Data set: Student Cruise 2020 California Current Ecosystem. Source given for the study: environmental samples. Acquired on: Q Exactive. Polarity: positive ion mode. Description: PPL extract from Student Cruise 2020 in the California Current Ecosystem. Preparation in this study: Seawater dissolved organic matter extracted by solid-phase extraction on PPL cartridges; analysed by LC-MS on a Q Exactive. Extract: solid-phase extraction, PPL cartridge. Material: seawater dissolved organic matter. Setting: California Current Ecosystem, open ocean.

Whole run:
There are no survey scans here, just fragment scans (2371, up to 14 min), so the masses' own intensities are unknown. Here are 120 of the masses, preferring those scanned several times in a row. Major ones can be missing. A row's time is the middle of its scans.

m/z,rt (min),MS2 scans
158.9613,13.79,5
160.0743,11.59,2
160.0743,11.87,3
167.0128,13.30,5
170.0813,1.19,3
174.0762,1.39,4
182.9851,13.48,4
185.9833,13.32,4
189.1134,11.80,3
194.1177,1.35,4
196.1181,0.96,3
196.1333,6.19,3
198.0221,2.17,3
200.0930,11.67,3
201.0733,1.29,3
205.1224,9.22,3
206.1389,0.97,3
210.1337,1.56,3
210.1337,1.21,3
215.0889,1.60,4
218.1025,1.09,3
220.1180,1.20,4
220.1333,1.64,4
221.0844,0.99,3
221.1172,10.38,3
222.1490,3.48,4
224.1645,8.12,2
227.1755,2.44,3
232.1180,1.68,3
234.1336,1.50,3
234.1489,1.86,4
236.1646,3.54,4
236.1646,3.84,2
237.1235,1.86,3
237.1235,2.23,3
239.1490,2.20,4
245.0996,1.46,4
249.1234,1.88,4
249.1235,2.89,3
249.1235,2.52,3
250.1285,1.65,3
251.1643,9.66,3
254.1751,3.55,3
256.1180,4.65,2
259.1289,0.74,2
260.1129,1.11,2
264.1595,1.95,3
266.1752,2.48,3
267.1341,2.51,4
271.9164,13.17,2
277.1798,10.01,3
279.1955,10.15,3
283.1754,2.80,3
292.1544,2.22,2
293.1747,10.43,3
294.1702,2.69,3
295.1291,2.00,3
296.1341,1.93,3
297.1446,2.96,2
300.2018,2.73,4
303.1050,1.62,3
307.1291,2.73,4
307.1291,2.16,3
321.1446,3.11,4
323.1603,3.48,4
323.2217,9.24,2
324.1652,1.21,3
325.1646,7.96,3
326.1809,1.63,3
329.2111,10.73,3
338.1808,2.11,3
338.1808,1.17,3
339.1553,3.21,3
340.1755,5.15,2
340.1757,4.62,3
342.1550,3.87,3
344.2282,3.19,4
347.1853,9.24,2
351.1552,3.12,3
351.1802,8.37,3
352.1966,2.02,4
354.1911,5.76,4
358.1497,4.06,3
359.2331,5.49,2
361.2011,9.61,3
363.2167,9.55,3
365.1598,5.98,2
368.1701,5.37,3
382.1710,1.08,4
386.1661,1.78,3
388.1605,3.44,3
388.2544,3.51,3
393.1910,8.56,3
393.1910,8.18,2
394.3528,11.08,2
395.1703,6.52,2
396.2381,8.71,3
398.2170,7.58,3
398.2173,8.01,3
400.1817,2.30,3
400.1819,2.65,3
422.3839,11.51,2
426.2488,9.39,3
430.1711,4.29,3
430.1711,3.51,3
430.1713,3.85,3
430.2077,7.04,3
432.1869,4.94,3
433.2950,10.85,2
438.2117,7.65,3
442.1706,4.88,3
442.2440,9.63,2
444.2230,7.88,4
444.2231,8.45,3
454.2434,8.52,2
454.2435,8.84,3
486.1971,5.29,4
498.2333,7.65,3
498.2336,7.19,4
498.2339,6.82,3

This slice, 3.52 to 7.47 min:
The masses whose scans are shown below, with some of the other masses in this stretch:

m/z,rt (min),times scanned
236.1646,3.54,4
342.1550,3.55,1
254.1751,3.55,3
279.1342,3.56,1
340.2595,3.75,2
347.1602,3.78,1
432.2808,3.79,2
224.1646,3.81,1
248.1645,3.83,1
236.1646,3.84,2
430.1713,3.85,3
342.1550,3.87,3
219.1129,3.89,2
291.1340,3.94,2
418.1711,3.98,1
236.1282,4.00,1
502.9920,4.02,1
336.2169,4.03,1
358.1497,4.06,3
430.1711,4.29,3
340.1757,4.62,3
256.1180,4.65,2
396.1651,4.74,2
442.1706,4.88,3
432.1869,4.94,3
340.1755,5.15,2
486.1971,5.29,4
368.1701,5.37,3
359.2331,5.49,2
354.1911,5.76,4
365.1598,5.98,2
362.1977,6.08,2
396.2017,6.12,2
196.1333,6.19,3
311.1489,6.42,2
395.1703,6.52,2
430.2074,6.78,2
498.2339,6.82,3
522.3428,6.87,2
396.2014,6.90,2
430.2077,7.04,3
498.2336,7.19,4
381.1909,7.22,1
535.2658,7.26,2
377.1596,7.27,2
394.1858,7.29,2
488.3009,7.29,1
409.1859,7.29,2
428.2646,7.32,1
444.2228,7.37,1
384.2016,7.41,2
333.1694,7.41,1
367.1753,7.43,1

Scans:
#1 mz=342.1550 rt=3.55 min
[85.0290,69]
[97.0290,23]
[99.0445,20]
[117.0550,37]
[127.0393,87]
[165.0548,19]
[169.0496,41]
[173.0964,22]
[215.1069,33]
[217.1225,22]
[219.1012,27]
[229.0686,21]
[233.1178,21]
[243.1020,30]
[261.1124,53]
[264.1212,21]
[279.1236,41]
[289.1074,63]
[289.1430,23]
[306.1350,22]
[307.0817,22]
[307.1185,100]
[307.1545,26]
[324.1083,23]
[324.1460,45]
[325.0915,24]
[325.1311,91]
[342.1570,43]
The ion is C16H24NO7+.
Peak formulas, by exact mass: m/z 342.1570 C16H24NO7+ precursor | m/z 324.1460 C16H22NO6+ | m/z 307.1185 C16H19O6+ | m/z 306.1350 C16H20NO5+ | m/z 289.1074 C16H17O5+ | m/z 279.1236 C15H19O5+ | m/z 261.1124 C15H17O4+ | m/z 243.1020 C15H15O3+ | m/z 233.1178 C14H17O3+ | m/z 217.1225 C14H17O2+ | m/z 215.1069 C14H15O2+ | m/z 173.0964 C12H13O+ | m/z 169.0496 C8H9O4+ | m/z 165.0548 C9H9O3+ | m/z 127.0393 C6H7O3+ | m/z 117.0550 C5H9O3+ | m/z 99.0445 C5H7O2+ | m/z 97.0290 C5H5O2+ | m/z 85.0290 C4H5O2+

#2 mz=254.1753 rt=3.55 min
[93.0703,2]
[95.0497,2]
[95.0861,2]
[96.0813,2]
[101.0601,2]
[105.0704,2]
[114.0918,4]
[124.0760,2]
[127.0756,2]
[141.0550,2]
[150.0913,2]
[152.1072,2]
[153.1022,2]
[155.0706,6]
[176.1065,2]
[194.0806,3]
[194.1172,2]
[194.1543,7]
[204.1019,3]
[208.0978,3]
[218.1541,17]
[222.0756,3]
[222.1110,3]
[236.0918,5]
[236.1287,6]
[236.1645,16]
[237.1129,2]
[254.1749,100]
The ion is C14H24NO3+.
Peak formulas, by exact mass: m/z 254.1749 C14H24NO3+ precursor | m/z 236.1645 C14H22NO2+ | m/z 218.1541 C14H20NO+ | m/z 194.1543 C12H20NO+ | m/z 194.1172 C11H16NO2+ | m/z 155.0706 C8H11O3+ | m/z 152.1072 C9H14NO+ | m/z 150.0913 C9H12NO+ | m/z 141.0550 C7H9O3+ | m/z 127.0756 C7H11O2+ | m/z 124.0760 C7H10NO+ | m/z 114.0918 C6H12NO+ | m/z 105.0704 C8H9+ | m/z 101.0601 C5H9O2+ | m/z 96.0813 C6H10N+ | m/z 95.0861 C7H11+ | m/z 95.0497 C6H7O+ | m/z 93.0703 C7H9+

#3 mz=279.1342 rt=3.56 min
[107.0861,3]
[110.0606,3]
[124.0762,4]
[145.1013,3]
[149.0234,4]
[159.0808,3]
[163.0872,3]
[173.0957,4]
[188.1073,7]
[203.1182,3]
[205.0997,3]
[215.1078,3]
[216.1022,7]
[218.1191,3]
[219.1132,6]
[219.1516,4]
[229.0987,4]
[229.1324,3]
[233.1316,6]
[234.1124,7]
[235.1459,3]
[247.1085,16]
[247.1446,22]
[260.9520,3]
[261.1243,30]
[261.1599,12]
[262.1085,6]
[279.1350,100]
The ion is C14H19N2O4+.
Peak formulas, by exact mass: m/z 279.1350 C14H19N2O4+ precursor | m/z 262.1085 C14H16NO4+ | m/z 261.1243 C14H17N2O3+ | m/z 247.1085 C13H15N2O3+ | m/z 235.1459 C13H19N2O2+ | m/z 234.1124 C13H16NO3+ | m/z 229.0987 C13H13N2O2+ | m/z 219.1132 C12H15N2O2+ | m/z 218.1191 C13H16NO2+ | m/z 216.1022 C13H14NO2+ | m/z 203.1182 C12H15N2O+ | m/z 188.1073 C12H14NO+ | m/z 173.0957 C12H13O+ | m/z 163.0872 C9H11N2O+ | m/z 159.0808 C11H11O+ | m/z 149.0234 C8H5O3+ | m/z 124.0762 C7H10NO+ | m/z 110.0606 C6H8NO+ | m/z 107.0861 C8H11+

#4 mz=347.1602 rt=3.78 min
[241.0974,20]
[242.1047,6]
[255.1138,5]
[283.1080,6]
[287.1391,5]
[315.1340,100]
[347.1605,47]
[M+H]+ of C18H22N2O5; a weak lead is COc1cc(-c2nc3c(n2O)C(=O)CC(C)(C)C3)cc(OC)c1OC or something close to it.
Peak formulas, by exact mass: m/z 347.1605 C18H23N2O5+ precursor | m/z 315.1340 C17H19N2O4+ | m/z 287.1391 C16H19N2O3+ | m/z 283.1080 C16H15N2O3+ | m/z 255.1138 C15H15N2O2+ | m/z 241.0974 C14H13N2O2+

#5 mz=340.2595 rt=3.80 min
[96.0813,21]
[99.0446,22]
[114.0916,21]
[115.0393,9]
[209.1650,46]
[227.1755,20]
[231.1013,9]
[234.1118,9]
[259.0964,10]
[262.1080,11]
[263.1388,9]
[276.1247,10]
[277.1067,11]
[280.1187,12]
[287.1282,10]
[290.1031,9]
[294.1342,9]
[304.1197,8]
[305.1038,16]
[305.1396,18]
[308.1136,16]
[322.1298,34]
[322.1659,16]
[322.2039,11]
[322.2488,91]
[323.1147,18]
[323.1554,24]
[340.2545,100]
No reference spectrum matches. Formula: undetermined. Low-mass fragments fit 115.0393 C5H7O3+, 114.0916 C6H12NO+, 99.0446 C5H7O2+, 96.0813 C6H10N+.

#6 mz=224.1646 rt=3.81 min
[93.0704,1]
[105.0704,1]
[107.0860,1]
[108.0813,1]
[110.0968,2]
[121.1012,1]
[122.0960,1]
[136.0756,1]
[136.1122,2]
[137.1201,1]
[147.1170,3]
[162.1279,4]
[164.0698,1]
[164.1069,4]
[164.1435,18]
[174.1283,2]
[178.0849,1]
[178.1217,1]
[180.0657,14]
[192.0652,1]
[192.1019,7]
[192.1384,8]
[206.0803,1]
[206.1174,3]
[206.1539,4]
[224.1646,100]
Ion formula probably C13H22NO2+.
Peak formulas, by exact mass: m/z 224.1646 C13H22NO2+ precursor | m/z 206.1539 C13H20NO+ | m/z 192.1384 C12H18NO+ | m/z 174.1283 C12H16N+ | m/z 164.1435 C11H18N+ | m/z 164.1069 C10H14NO+ | m/z 162.1279 C11H16N+ | m/z 147.1170 C11H15+ | m/z 136.1122 C9H14N+ | m/z 136.0756 C8H10NO+ | m/z 122.0960 C8H12N+ | m/z 121.1012 C9H13+ | m/z 110.0968 C7H12N+ | m/z 108.0813 C7H10N+ | m/z 107.0860 C8H11+ | m/z 105.0704 C8H9+ | m/z 93.0704 C7H9+

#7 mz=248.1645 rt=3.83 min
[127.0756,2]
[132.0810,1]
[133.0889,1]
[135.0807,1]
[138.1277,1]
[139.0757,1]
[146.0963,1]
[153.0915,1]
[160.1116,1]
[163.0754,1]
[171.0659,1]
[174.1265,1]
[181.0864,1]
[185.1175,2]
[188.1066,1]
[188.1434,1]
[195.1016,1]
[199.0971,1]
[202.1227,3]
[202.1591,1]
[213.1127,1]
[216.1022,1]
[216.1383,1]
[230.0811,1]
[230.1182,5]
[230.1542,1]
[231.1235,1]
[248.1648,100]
The ion is C15H22NO2+.

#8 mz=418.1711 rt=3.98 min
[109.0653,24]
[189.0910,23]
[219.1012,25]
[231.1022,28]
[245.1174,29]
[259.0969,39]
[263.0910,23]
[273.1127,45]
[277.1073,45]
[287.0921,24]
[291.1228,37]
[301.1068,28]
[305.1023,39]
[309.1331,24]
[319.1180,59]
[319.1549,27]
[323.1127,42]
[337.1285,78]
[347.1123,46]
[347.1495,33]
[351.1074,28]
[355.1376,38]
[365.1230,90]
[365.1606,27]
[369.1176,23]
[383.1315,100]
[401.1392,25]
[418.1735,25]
Ion C18H28NO10+, likely [M+NH4]+ of C18H24O10; structure open.
Peak formulas, by exact mass: m/z 418.1735 C18H28NO10+ precursor | m/z 365.1230 C18H21O8+ | m/z 351.1074 C17H19O8+ | m/z 337.1285 C17H21O7+ | m/z 323.1127 C16H19O7+ | m/z 319.1180 C17H19O6+ | m/z 305.1023 C16H17O6+ | m/z 291.1228 C16H19O5+ | m/z 287.0921 C16H15O5+ | m/z 277.1073 C15H17O5+ | m/z 273.1127 C16H17O4+ | m/z 259.0969 C15H15O4+ | m/z 245.1174 C15H17O3+ | m/z 189.0910 C12H13O2+ | m/z 109.0653 C7H9O+

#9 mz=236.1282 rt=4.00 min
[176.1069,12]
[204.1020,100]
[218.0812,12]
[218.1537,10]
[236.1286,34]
Ion C13H18NO3+, likely [M+H]+ of C13H17NO3; structure open.
Peak formulas, by exact mass: m/z 236.1286 C13H18NO3+ precursor | m/z 204.1020 C12H14NO2+ | m/z 176.1069 C11H14NO+

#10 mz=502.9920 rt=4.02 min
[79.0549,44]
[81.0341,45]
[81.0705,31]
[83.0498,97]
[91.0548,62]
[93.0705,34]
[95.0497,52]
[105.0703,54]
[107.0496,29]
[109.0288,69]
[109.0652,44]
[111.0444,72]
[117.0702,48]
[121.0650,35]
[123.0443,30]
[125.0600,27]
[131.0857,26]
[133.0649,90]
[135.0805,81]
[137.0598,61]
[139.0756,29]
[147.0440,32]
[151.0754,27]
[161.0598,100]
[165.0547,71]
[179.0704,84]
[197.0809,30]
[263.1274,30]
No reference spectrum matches. Formula: undetermined. Low-mass fragments fit 135.0805 C9H11O+, 131.0857 C10H11+, 125.0600 C7H9O2+, 123.0443 C7H7O2+, 121.0650 C8H9O+, 117.0702 C9H9+, 111.0444 C6H7O2+, 109.0652 C7H9O+, 109.0288 C6H5O2+, 107.0496 C7H7O+, 105.0703 C8H9+, 95.0497 C6H7O+, 93.0705 C7H9+, 91.0548 C7H7+, 83.0498 C5H7O+, 81.0705 C6H9+, 81.0341 C5H5O+, 79.0549 C6H7+. Often a marker: 91.0548 (benzyl or tropylium); isomers are possible.

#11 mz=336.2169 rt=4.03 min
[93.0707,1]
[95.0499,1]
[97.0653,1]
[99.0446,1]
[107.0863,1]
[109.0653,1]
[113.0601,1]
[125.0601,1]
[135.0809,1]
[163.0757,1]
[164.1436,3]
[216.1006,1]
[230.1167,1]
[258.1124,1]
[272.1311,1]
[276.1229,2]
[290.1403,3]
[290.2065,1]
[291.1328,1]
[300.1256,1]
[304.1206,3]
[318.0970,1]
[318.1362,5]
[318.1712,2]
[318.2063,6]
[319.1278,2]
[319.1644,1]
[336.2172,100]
Ion formula probably C19H30NO4+.
Peak formulas, by exact mass: m/z 336.2172 C19H30NO4+ precursor | m/z 318.2063 C19H28NO3+ | m/z 164.1436 C11H18N+ | m/z 163.0757 C10H11O2+ | m/z 135.0809 C9H11O+ | m/z 125.0601 C7H9O2+ | m/z 113.0601 C6H9O2+ | m/z 109.0653 C7H9O+ | m/z 107.0863 C8H11+ | m/z 99.0446 C5H7O2+ | m/z 97.0653 C6H9O+ | m/z 95.0499 C6H7O+ | m/z 93.0707 C7H9+

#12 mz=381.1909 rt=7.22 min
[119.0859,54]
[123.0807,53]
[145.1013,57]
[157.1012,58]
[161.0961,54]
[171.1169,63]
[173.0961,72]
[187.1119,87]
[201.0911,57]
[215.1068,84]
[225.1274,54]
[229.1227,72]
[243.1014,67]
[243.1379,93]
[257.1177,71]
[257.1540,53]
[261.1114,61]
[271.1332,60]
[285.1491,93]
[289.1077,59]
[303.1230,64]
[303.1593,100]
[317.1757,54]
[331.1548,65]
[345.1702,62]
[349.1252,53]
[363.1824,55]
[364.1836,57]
The ion is C20H29O7+.
Peak formulas, by exact mass: m/z 363.1824 C20H27O6+ | m/z 345.1702 C20H25O5+ | m/z 331.1548 C19H23O5+ | m/z 317.1757 C19H25O4+ | m/z 303.1593 C18H23O4+ | m/z 303.1230 C17H19O5+ | m/z 285.1491 C18H21O3+ | m/z 271.1332 C17H19O3+ | m/z 257.1540 C17H21O2+ | m/z 243.1379 C16H19O2+ | m/z 229.1227 C15H17O2+ | m/z 215.1068 C14H15O2+ | m/z 201.0911 C13H13O2+ | m/z 187.1119 C13H15O+ | m/z 173.0961 C12H13O+ | m/z 171.1169 C13H15+ | m/z 161.0961 C11H13O+ | m/z 157.1012 C12H13+ | m/z 123.0807 C8H11O+ | m/z 119.0859 C9H11+

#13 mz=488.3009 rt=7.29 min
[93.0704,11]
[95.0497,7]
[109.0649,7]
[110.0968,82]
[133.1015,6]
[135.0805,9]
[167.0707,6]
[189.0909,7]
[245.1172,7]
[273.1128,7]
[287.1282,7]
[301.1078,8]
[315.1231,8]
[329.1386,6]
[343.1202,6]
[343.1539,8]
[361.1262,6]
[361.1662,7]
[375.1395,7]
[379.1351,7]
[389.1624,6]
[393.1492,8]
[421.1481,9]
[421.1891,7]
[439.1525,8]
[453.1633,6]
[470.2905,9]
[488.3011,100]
Ion formula probably C28H42NO6+.
Peak formulas, by exact mass: m/z 488.3011 C28H42NO6+ precursor | m/z 470.2905 C28H40NO5+ | m/z 361.1662 C20H25O6+ | m/z 329.1386 C19H21O5+ | m/z 315.1231 C18H19O5+ | m/z 301.1078 C17H17O5+ | m/z 287.1282 C17H19O4+ | m/z 273.1128 C16H17O4+ | m/z 245.1172 C15H17O3+ | m/z 189.0909 C12H13O2+ | m/z 167.0707 C9H11O3+ | m/z 135.0805 C9H11O+ | m/z 133.1015 C10H13+ | m/z 110.0968 C7H12N+ | m/z 109.0649 C7H9O+ | m/z 95.0497 C6H7O+ | m/z 93.0704 C7H9+

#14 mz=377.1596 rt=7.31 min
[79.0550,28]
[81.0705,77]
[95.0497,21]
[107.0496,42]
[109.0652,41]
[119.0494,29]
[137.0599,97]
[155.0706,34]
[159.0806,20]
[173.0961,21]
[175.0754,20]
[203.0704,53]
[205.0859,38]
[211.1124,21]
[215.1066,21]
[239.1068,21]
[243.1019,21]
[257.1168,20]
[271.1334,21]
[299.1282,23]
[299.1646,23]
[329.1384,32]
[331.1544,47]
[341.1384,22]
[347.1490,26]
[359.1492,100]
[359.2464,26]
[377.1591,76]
The ion is C20H25O7+. May be an in-source fragment.
Peak formulas, by exact mass: m/z 377.1591 C20H25O7+ precursor | m/z 359.1492 C20H23O6+ | m/z 347.1490 C19H23O6+ | m/z 341.1384 C20H21O5+ | m/z 331.1544 C19H23O5+ | m/z 329.1384 C19H21O5+ | m/z 299.1646 C19H23O3+ | m/z 299.1282 C18H19O4+ | m/z 271.1334 C17H19O3+ | m/z 243.1019 C15H15O3+ | m/z 239.1068 C16H15O2+ | m/z 215.1066 C14H15O2+ | m/z 211.1124 C15H15O+ | m/z 205.0859 C12H13O3+ | m/z 203.0704 C12H11O3+ | m/z 175.0754 C11H11O2+ | m/z 173.0961 C12H13O+ | m/z 159.0806 C11H11O+ | m/z 155.0706 C8H11O3+ | m/z 137.0599 C8H9O2+ | m/z 119.0494 C8H7O+ | m/z 109.0652 C7H9O+ | m/z 107.0496 C7H7O+ | m/z 95.0497 C6H7O+ | m/z 81.0705 C6H9+ | m/z 79.0550 C6H7+

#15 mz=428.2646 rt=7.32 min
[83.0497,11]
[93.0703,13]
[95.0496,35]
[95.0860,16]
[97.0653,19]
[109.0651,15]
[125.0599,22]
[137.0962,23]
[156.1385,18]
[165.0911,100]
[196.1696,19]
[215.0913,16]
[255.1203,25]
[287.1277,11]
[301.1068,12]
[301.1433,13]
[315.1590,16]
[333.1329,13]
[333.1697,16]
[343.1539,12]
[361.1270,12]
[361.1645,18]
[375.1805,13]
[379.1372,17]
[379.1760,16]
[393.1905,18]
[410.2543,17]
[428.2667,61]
Ion formula probably C22H38NO7+.
Peak formulas, by exact mass: m/z 428.2667 C22H38NO7+ precursor | m/z 410.2543 C22H36NO6+ | m/z 333.1697 C19H25O5+ | m/z 315.1590 C19H23O4+ | m/z 215.0913 C10H15O5+ | m/z 196.1696 C12H22NO+ | m/z 165.0911 C10H13O2+ | m/z 156.1385 C9H18NO+ | m/z 137.0962 C9H13O+ | m/z 125.0599 C7H9O2+ | m/z 109.0651 C7H9O+ | m/z 97.0653 C6H9O+ | m/z 95.0860 C7H11+ | m/z 95.0496 C6H7O+ | m/z 93.0703 C7H9+ | m/z 83.0497 C5H7O+

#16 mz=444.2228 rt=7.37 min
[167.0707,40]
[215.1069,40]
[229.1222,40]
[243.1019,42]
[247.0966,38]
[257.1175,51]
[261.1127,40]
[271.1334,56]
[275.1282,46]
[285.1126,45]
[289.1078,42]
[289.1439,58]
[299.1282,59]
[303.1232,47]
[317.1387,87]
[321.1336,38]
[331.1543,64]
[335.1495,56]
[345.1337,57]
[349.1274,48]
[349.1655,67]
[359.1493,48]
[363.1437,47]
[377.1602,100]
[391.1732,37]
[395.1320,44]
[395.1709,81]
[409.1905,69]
Ion C21H34NO9+, likely [M+NH4]+ of C21H30O9; structure open.
Peak formulas, by exact mass: m/z 395.1709 C20H27O8+ | m/z 377.1602 C20H25O7+ | m/z 363.1437 C19H23O7+ | m/z 359.1493 C20H23O6+ | m/z 349.1655 C19H25O6+ | m/z 345.1337 C19H21O6+ | m/z 335.1495 C18H23O6+ | m/z 331.1543 C19H23O5+ | m/z 317.1387 C18H21O5+ | m/z 299.1282 C18H19O4+ | m/z 243.1019 C15H15O3+ | m/z 229.1222 C15H17O2+ | m/z 215.1069 C14H15O2+ | m/z 167.0707 C9H11O3+

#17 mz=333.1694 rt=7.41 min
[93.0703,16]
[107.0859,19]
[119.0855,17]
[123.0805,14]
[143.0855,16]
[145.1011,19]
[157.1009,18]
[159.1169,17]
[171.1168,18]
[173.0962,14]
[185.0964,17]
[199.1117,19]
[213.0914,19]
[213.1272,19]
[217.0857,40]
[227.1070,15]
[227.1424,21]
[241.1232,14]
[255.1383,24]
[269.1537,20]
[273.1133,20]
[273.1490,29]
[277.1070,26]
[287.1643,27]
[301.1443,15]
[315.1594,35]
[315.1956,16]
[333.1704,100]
The ion is C19H25O5+.
Peak formulas, by exact mass: m/z 333.1704 C19H25O5+ precursor | m/z 315.1594 C19H23O4+ | m/z 301.1443 C18H21O4+ | m/z 287.1643 C18H23O3+ | m/z 277.1070 C15H17O5+ | m/z 273.1490 C17H21O3+ | m/z 273.1133 C16H17O4+ | m/z 269.1537 C18H21O2+ | m/z 255.1383 C17H19O2+ | m/z 241.1232 C16H17O2+ | m/z 227.1070 C15H15O2+ | m/z 217.0857 C13H13O3+ | m/z 213.1272 C15H17O+ | m/z 213.0914 C14H13O2+ | m/z 199.1117 C14H15O+ | m/z 185.0964 C13H13O+ | m/z 173.0962 C12H13O+ | m/z 171.1168 C13H15+ | m/z 159.1169 C12H15+ | m/z 157.1009 C12H13+ | m/z 143.0855 C11H11+ | m/z 123.0805 C8H11O+ | m/z 119.0855 C9H11+ | m/z 107.0859 C8H11+ | m/z 93.0703 C7H9+

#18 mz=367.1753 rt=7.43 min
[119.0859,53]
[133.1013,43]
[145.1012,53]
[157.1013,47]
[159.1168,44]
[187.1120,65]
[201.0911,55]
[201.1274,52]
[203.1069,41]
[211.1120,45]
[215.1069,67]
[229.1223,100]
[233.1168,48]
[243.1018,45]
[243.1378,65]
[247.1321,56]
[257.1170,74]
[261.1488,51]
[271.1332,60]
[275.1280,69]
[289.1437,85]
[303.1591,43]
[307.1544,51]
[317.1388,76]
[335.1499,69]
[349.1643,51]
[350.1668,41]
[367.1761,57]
The ion is C19H27O7+.
Peak formulas, by exact mass: m/z 367.1761 C19H27O7+ precursor | m/z 335.1499 C18H23O6+ | m/z 317.1388 C18H21O5+ | m/z 307.1544 C17H23O5+ | m/z 303.1591 C18H23O4+ | m/z 289.1437 C17H21O4+ | m/z 275.1280 C16H19O4+ | m/z 271.1332 C17H19O3+ | m/z 261.1488 C16H21O3+ | m/z 243.1378 C16H19O2+ | m/z 229.1223 C15H17O2+ | m/z 215.1069 C14H15O2+ | m/z 203.1069 C13H15O2+ | m/z 201.1274 C14H17O+ | m/z 201.0911 C13H13O2+ | m/z 187.1120 C13H15O+ | m/z 159.1168 C12H15+ | m/z 157.1013 C12H13+ | m/z 133.1013 C10H13+ | m/z 119.0859 C9H11+

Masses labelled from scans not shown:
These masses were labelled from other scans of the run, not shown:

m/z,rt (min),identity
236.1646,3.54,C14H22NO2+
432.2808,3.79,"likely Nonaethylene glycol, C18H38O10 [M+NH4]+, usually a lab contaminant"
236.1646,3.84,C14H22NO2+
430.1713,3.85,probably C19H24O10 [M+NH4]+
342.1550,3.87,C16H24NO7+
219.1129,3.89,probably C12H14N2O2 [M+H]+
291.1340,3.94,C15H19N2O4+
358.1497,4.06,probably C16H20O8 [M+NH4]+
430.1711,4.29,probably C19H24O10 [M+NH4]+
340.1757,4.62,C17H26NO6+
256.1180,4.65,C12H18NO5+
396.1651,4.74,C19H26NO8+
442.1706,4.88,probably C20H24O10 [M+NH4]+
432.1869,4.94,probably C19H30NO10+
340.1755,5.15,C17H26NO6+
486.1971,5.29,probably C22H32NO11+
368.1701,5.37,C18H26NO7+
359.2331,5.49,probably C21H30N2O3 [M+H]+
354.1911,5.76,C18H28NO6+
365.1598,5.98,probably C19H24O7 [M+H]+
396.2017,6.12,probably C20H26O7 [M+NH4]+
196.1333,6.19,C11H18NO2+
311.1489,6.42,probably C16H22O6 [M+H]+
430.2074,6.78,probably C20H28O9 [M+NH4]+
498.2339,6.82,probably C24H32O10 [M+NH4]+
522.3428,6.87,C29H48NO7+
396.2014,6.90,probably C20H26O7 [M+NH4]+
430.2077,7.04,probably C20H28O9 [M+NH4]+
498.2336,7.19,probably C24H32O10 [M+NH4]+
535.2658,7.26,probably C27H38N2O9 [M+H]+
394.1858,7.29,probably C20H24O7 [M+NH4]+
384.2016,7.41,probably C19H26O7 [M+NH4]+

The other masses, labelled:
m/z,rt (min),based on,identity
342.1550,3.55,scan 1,C16H24NO7+
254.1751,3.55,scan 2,C14H24NO3+
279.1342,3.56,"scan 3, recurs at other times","C14H19N2O4+ (perhaps background, or a peak's tail)"
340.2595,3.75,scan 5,not assigned
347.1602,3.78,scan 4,"tentatively COc1cc(-c2nc3c(n2O)C(=O)CC(C)(C)C3)cc(OC)c1OC or an isomer, C18H22N2O5 [M+H]+"
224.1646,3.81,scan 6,tentatively C13H22NO2+
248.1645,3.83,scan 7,probably C15H22NO2+
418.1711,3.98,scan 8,probably C18H24O10 [M+NH4]+
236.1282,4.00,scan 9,probably C13H17NO3 [M+H]+
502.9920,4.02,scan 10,not assigned
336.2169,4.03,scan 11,tentatively C19H30NO4+
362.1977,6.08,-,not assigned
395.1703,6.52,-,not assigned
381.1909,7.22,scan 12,C20H29O7+
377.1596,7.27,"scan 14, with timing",probably [M+H]+ of the molecule that gives 394.1858 (C20H24O7)
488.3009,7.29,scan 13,tentatively C28H42NO6+
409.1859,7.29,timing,probably [M+H-H2O]+ of the molecule that gives 444.2228 (C21H30O9)
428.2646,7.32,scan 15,tentatively C22H38NO7+
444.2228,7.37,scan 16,probably C21H30O9 [M+NH4]+
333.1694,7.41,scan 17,C19H25O5+
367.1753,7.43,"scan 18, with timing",probably [M+H]+ of the molecule that gives 384.2016 (C19H26O7)

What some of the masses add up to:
- At 7.29 min, 2 masses probably come from one molecule, C20H24O7: 394.1858 [M+NH4]+ and 377.1596 [M+H]+.
- At 7.37 min, 2 masses probably come from one molecule, C21H30O9: 444.2228 [M+NH4]+ and 409.1859 [M+H-H2O]+.
- At 7.41 min, 2 masses probably come from one molecule, C19H26O7: 384.2016 [M+NH4]+ and 367.1753 [M+H]+.